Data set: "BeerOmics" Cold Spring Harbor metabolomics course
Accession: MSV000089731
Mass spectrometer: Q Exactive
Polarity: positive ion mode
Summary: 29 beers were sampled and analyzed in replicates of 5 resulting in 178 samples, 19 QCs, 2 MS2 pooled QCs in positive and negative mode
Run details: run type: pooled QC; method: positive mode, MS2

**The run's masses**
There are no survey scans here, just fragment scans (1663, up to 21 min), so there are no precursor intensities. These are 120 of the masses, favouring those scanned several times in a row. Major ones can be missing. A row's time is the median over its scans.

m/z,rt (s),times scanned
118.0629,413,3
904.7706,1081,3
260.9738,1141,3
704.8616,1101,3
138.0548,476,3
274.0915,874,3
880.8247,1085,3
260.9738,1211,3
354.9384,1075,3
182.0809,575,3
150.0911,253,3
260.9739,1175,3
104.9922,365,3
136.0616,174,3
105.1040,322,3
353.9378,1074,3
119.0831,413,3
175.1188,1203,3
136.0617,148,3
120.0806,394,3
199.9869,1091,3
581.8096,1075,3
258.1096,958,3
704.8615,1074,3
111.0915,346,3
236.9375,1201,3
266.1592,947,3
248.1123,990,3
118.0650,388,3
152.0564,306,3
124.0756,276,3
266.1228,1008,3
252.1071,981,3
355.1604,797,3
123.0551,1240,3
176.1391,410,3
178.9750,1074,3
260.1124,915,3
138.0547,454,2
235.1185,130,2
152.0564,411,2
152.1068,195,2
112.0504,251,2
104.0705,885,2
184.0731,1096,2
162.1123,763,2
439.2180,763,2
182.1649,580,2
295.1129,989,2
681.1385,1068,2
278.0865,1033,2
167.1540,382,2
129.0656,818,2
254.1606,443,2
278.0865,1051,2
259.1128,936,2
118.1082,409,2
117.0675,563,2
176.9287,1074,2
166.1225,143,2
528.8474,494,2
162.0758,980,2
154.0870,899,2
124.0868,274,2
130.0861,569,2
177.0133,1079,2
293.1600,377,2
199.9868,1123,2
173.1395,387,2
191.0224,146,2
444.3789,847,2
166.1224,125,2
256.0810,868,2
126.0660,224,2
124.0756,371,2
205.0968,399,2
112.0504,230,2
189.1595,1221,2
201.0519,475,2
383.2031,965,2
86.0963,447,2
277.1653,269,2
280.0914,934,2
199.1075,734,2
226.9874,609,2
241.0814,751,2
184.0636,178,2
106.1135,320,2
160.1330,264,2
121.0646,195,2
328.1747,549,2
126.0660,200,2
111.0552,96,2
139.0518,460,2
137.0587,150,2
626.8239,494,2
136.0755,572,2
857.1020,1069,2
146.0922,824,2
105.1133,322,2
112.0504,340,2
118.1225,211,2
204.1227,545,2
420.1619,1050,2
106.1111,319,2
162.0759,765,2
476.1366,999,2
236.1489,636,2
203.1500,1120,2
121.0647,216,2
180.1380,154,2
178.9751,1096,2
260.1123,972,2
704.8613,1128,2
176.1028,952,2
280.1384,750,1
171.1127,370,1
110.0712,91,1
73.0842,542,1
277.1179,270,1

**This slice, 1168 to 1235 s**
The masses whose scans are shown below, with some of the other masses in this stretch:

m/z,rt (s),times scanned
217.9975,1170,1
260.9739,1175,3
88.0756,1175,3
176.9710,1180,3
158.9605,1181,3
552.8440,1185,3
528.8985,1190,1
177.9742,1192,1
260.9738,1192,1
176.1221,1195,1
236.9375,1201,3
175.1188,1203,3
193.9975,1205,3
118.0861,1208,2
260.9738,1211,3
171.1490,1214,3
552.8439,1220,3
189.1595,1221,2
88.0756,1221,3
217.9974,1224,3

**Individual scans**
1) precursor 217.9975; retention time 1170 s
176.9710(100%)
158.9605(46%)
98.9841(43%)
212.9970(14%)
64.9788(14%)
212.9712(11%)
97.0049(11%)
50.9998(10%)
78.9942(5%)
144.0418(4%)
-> Tentative composition C3H10NO6P2+. Class: Organic phosphonic acids and derivatives.
Peak formulas, by exact mass:
97.0049 CH6O3P+
158.9605 CH5O5P2+ (C2H5NO lost)
176.9710 CH7O6P2+ (C2H3N lost)

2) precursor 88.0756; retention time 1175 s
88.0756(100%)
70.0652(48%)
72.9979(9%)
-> C4H10NO+; most likely C4H9NO as [M+H]+. No structure assigned. A better scan would help confirm this.
Possible structures for C4H9NO [M+H]+ (probability):
2-(1-Aziridinyl)ethanol, OCCN1CC1 (24%)
3-aminobut-3-en-2-ol, C=C(N)C(C)O (5%)
(1-methylaziridin-2-yl)methanol, CN1CC1CO (4%)
something else (67%)
Peak formulas, by exact mass:
70.0652 C4H8N+ (H2O lost)
88.0756 C4H10NO+ (precursor)

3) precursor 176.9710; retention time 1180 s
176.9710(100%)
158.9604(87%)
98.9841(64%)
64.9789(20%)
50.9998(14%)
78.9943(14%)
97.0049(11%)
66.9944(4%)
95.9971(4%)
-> Likely Medronic acid, O=P(O)(O)CP(=O)(O)O (CH6O6P2, [M+H]+).
Possible structures for CH6O6P2 [M+H]+ (probability):
Medronic acid, O=P(O)(O)CP(=O)(O)O (80%)
something else (20%)
Peak formulas, by exact mass:
97.0049 CH6O3P+ (HPO3 lost)
158.9604 CH5O5P2+ (H2O lost)
176.9710 CH7O6P2+ (precursor)

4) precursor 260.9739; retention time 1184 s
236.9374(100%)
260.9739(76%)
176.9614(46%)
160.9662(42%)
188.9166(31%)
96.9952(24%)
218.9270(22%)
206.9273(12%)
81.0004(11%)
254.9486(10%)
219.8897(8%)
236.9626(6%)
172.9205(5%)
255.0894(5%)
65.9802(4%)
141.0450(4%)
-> Likely inorganic or metal-containing ion.

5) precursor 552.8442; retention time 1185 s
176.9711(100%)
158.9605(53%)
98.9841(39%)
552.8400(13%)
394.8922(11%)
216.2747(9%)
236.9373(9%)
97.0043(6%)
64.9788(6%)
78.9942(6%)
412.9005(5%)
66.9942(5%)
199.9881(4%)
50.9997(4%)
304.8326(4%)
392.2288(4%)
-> Likely inorganic or metal-containing ion.

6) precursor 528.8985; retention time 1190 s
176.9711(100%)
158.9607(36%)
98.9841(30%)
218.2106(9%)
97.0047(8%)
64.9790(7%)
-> Likely inorganic or metal-containing ion.

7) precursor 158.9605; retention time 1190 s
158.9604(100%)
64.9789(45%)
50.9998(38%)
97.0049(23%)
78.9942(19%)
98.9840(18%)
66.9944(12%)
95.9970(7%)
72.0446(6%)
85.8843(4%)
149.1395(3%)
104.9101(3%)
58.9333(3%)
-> Tentative composition CH5O5P2+. May be an in-source fragment.

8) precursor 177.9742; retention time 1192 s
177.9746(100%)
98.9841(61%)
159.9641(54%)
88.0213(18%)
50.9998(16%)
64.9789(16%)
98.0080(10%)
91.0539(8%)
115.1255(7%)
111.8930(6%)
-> The ion is CH7O6P2+. What was isolated is the M+1 isotope of that ion.

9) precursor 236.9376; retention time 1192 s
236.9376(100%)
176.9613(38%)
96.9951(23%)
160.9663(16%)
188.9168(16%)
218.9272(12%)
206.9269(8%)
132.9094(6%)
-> Likely inorganic or metal-containing ion.

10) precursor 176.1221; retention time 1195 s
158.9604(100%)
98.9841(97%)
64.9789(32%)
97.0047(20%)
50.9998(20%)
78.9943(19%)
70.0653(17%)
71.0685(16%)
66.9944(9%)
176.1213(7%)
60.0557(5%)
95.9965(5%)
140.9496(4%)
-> The ion is C6H15N4O2+. What was isolated is the M+1 isotope of that ion.

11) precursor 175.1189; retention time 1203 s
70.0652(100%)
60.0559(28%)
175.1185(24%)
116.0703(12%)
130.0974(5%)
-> [M+H]+ of Arginine (C6H14N4O2); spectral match. N=C(N)NCCCC(N)C(=O)O.
Peak formulas, by exact mass:
70.0652 C4H8N+
116.0703 C5H10NO2+ (CH5N3 lost)
130.0974 C5H12N3O+ (CH3NO lost)
175.1185 C6H15N4O2+ (precursor)

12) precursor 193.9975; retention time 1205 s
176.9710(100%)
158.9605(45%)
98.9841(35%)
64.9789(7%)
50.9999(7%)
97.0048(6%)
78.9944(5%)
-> Likely Medronic acid, O=P(O)(O)CP(=O)(O)O (CH6O6P2, [M+NH4]+). Class: Organic phosphonic acids and derivatives.
Possible structures for CH6O6P2 [M+NH4]+ (probability):
Medronic acid, O=P(O)(O)CP(=O)(O)O (79%)
something else (21%)
Peak formulas, by exact mass:
97.0048 CH6O3P+ (H4NO3P lost)
158.9605 CH5O5P2+ (H2O + NH3 lost)
176.9710 CH7O6P2+ (NH3 lost)

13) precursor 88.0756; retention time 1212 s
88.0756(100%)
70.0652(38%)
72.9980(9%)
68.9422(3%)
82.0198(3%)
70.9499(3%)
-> C4H10NO+; most likely C4H9NO as [M+H]+. No structure assigned.
Possible structures for C4H9NO [M+H]+ (probability):
2-(1-Aziridinyl)ethanol, OCCN1CC1 (26%)
3-aminobut-3-en-2-ol, C=C(N)C(C)O (6%)
(1-methylaziridin-2-yl)methanol, CN1CC1CO (6%)
something else (62%)
Peak formulas, by exact mass:
70.0652 C4H8N+ (H2O lost)
88.0756 C4H10NO+ (precursor)

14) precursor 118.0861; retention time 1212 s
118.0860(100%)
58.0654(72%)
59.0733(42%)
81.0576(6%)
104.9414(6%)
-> The ion is C5H12NO2+.
Peak formulas, by exact mass:
58.0654 C3H8N+ (C2H4O2 lost)
118.0860 C5H12NO2+ (precursor)

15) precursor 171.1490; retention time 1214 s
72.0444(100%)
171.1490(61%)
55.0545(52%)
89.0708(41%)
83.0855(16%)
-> C9H19N2O+; most likely C9H18N2O as [M+H]+. No structure assigned.
Possible structures for C9H18N2O [M+H]+ (probability):
3-Cyclohexyl-1,1-dimethylurea, CN(C)C(=O)NC1CCCCC1 (26%)
something else (74%)
Peak formulas, by exact mass:
55.0545 C4H7+
72.0444 C3H6NO+ (C6H13N lost)
83.0855 C6H11+ (C3H8N2O lost)
89.0708 C3H9N2O+ (C6H10 lost)
171.1490 C9H19N2O+ (precursor)

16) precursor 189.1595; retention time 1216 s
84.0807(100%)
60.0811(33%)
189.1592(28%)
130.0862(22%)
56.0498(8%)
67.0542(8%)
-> Putatively Nepsilon,nepsilon,nepsilon-trimethyllysine (C9H20N2O2, [M+H]+): C[N+](C)(C)CCCCC(N)C(=O)[O-].
Peak formulas, by exact mass:
56.0498 C3H6N+
60.0811 C3H10N+ protonated trimethylamine
67.0542 C5H7+
84.0807 C5H10N+
130.0862 C6H12NO2+ (C3H9N lost)
189.1592 C9H21N2O2+ (precursor)

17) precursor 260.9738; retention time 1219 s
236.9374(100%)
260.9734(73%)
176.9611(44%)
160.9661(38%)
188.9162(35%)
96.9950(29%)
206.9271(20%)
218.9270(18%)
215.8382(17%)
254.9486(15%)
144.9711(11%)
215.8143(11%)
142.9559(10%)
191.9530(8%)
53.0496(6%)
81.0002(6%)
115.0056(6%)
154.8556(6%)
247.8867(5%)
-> Likely inorganic or metal-containing ion.

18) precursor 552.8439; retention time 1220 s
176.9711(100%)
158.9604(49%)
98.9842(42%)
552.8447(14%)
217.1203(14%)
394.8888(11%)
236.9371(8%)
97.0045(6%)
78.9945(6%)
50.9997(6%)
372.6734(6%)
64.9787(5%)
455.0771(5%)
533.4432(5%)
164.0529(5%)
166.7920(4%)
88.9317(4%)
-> Likely inorganic or metal-containing ion.

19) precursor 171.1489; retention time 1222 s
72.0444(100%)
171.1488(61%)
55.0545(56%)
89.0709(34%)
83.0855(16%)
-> C9H19N2O+; most likely C9H18N2O as [M+H]+. No structure assigned.
Possible structures for C9H18N2O [M+H]+ (probability):
3-Cyclohexyl-1,1-dimethylurea, CN(C)C(=O)NC1CCCCC1 (26%)
something else (74%)
Peak formulas, by exact mass:
55.0545 C4H7+
72.0444 C3H6NO+ (C6H13N lost)
83.0855 C6H11+ (C3H8N2O lost)
89.0709 C3H9N2O+ (C6H10 lost)
171.1488 C9H19N2O+ (precursor)

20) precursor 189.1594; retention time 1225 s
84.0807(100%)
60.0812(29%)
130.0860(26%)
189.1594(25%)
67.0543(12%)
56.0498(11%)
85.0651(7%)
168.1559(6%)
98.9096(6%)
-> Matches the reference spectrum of Nepsilon,nepsilon,nepsilon-trimethyllysine. Formula C9H20N2O2, ion [M+H]+, structure C[N+](C)(C)CCCCC(N)C(=O)[O-].
Peak formulas, by exact mass:
56.0498 C3H6N+
60.0812 C3H10N+ protonated trimethylamine
67.0543 C5H7+
84.0807 C5H10N+
85.0651 C5H9O+
130.0860 C6H12NO2+ (C3H9N lost)
189.1594 C9H21N2O2+ (precursor)

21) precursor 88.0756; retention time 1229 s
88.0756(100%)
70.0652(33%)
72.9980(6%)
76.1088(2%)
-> C4H10NO+; most likely C4H9NO as [M+H]+. No structure assigned.
Possible structures for C4H9NO [M+H]+ (probability):
2-(1-Aziridinyl)ethanol, OCCN1CC1 (26%)
3-aminobut-3-en-2-ol, C=C(N)C(C)O (5%)
(1-methylaziridin-2-yl)methanol, CN1CC1CO (5%)
something else (64%)
Peak formulas, by exact mass:
70.0652 C4H8N+ (H2O lost)
88.0756 C4H10NO+ (precursor)

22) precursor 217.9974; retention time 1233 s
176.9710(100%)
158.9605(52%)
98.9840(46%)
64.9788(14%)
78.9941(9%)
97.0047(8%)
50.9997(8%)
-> Tentative composition C3H10NO6P2+. Class: Organic phosphonic acids and derivatives.
Peak formulas, by exact mass:
97.0047 CH6O3P+
158.9605 CH5O5P2+ (C2H5NO lost)
176.9710 CH7O6P2+ (C2H3N lost)

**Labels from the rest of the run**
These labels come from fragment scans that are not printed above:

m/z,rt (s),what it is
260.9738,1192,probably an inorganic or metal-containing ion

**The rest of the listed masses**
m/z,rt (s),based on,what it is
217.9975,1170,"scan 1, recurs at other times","tentatively C3H10NO6P2+ (perhaps background, or a peak's tail)"
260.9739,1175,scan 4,probably an inorganic or metal-containing ion
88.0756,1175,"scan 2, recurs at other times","probably C4H9NO [M+H]+ (perhaps background, or a peak's tail)"
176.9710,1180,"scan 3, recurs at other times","likely Medronic acid, CH6O6P2 [M+H]+ (perhaps background, or a peak's tail)"
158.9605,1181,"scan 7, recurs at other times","tentatively CH5O5P2+ (perhaps background, or a peak's tail)"
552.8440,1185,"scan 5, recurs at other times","probably an inorganic or metal-containing ion (perhaps background, or a peak's tail)"
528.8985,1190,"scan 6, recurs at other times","probably an inorganic or metal-containing ion (perhaps background, or a peak's tail)"
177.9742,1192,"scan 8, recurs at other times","perhaps an isotope peak of CH7O6P2+ (perhaps background, or a peak's tail)"
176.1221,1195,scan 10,perhaps an isotope peak of C6H15N4O2+
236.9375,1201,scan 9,probably an inorganic or metal-containing ion
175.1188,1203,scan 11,"putatively Arginine, C6H14N4O2 [M+H]+"
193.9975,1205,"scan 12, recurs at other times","likely Medronic acid, CH6O6P2 [M+NH4]+ (perhaps background, or a peak's tail)"
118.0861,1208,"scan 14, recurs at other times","C5H12NO2+ (perhaps background, or a peak's tail)"
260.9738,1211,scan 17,probably an inorganic or metal-containing ion
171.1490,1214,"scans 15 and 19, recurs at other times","probably C9H18N2O [M+H]+ (perhaps background, or a peak's tail)"
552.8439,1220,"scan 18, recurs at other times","probably an inorganic or metal-containing ion (perhaps background, or a peak's tail)"
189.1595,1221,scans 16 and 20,"putatively Nepsilon,nepsilon,nepsilon-trimethyllysine, C9H20N2O2 [M+H]+"
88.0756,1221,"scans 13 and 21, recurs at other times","probably C4H9NO [M+H]+ (perhaps background, or a peak's tail)"
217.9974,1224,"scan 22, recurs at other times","tentatively C3H10NO6P2+ (perhaps background, or a peak's tail)"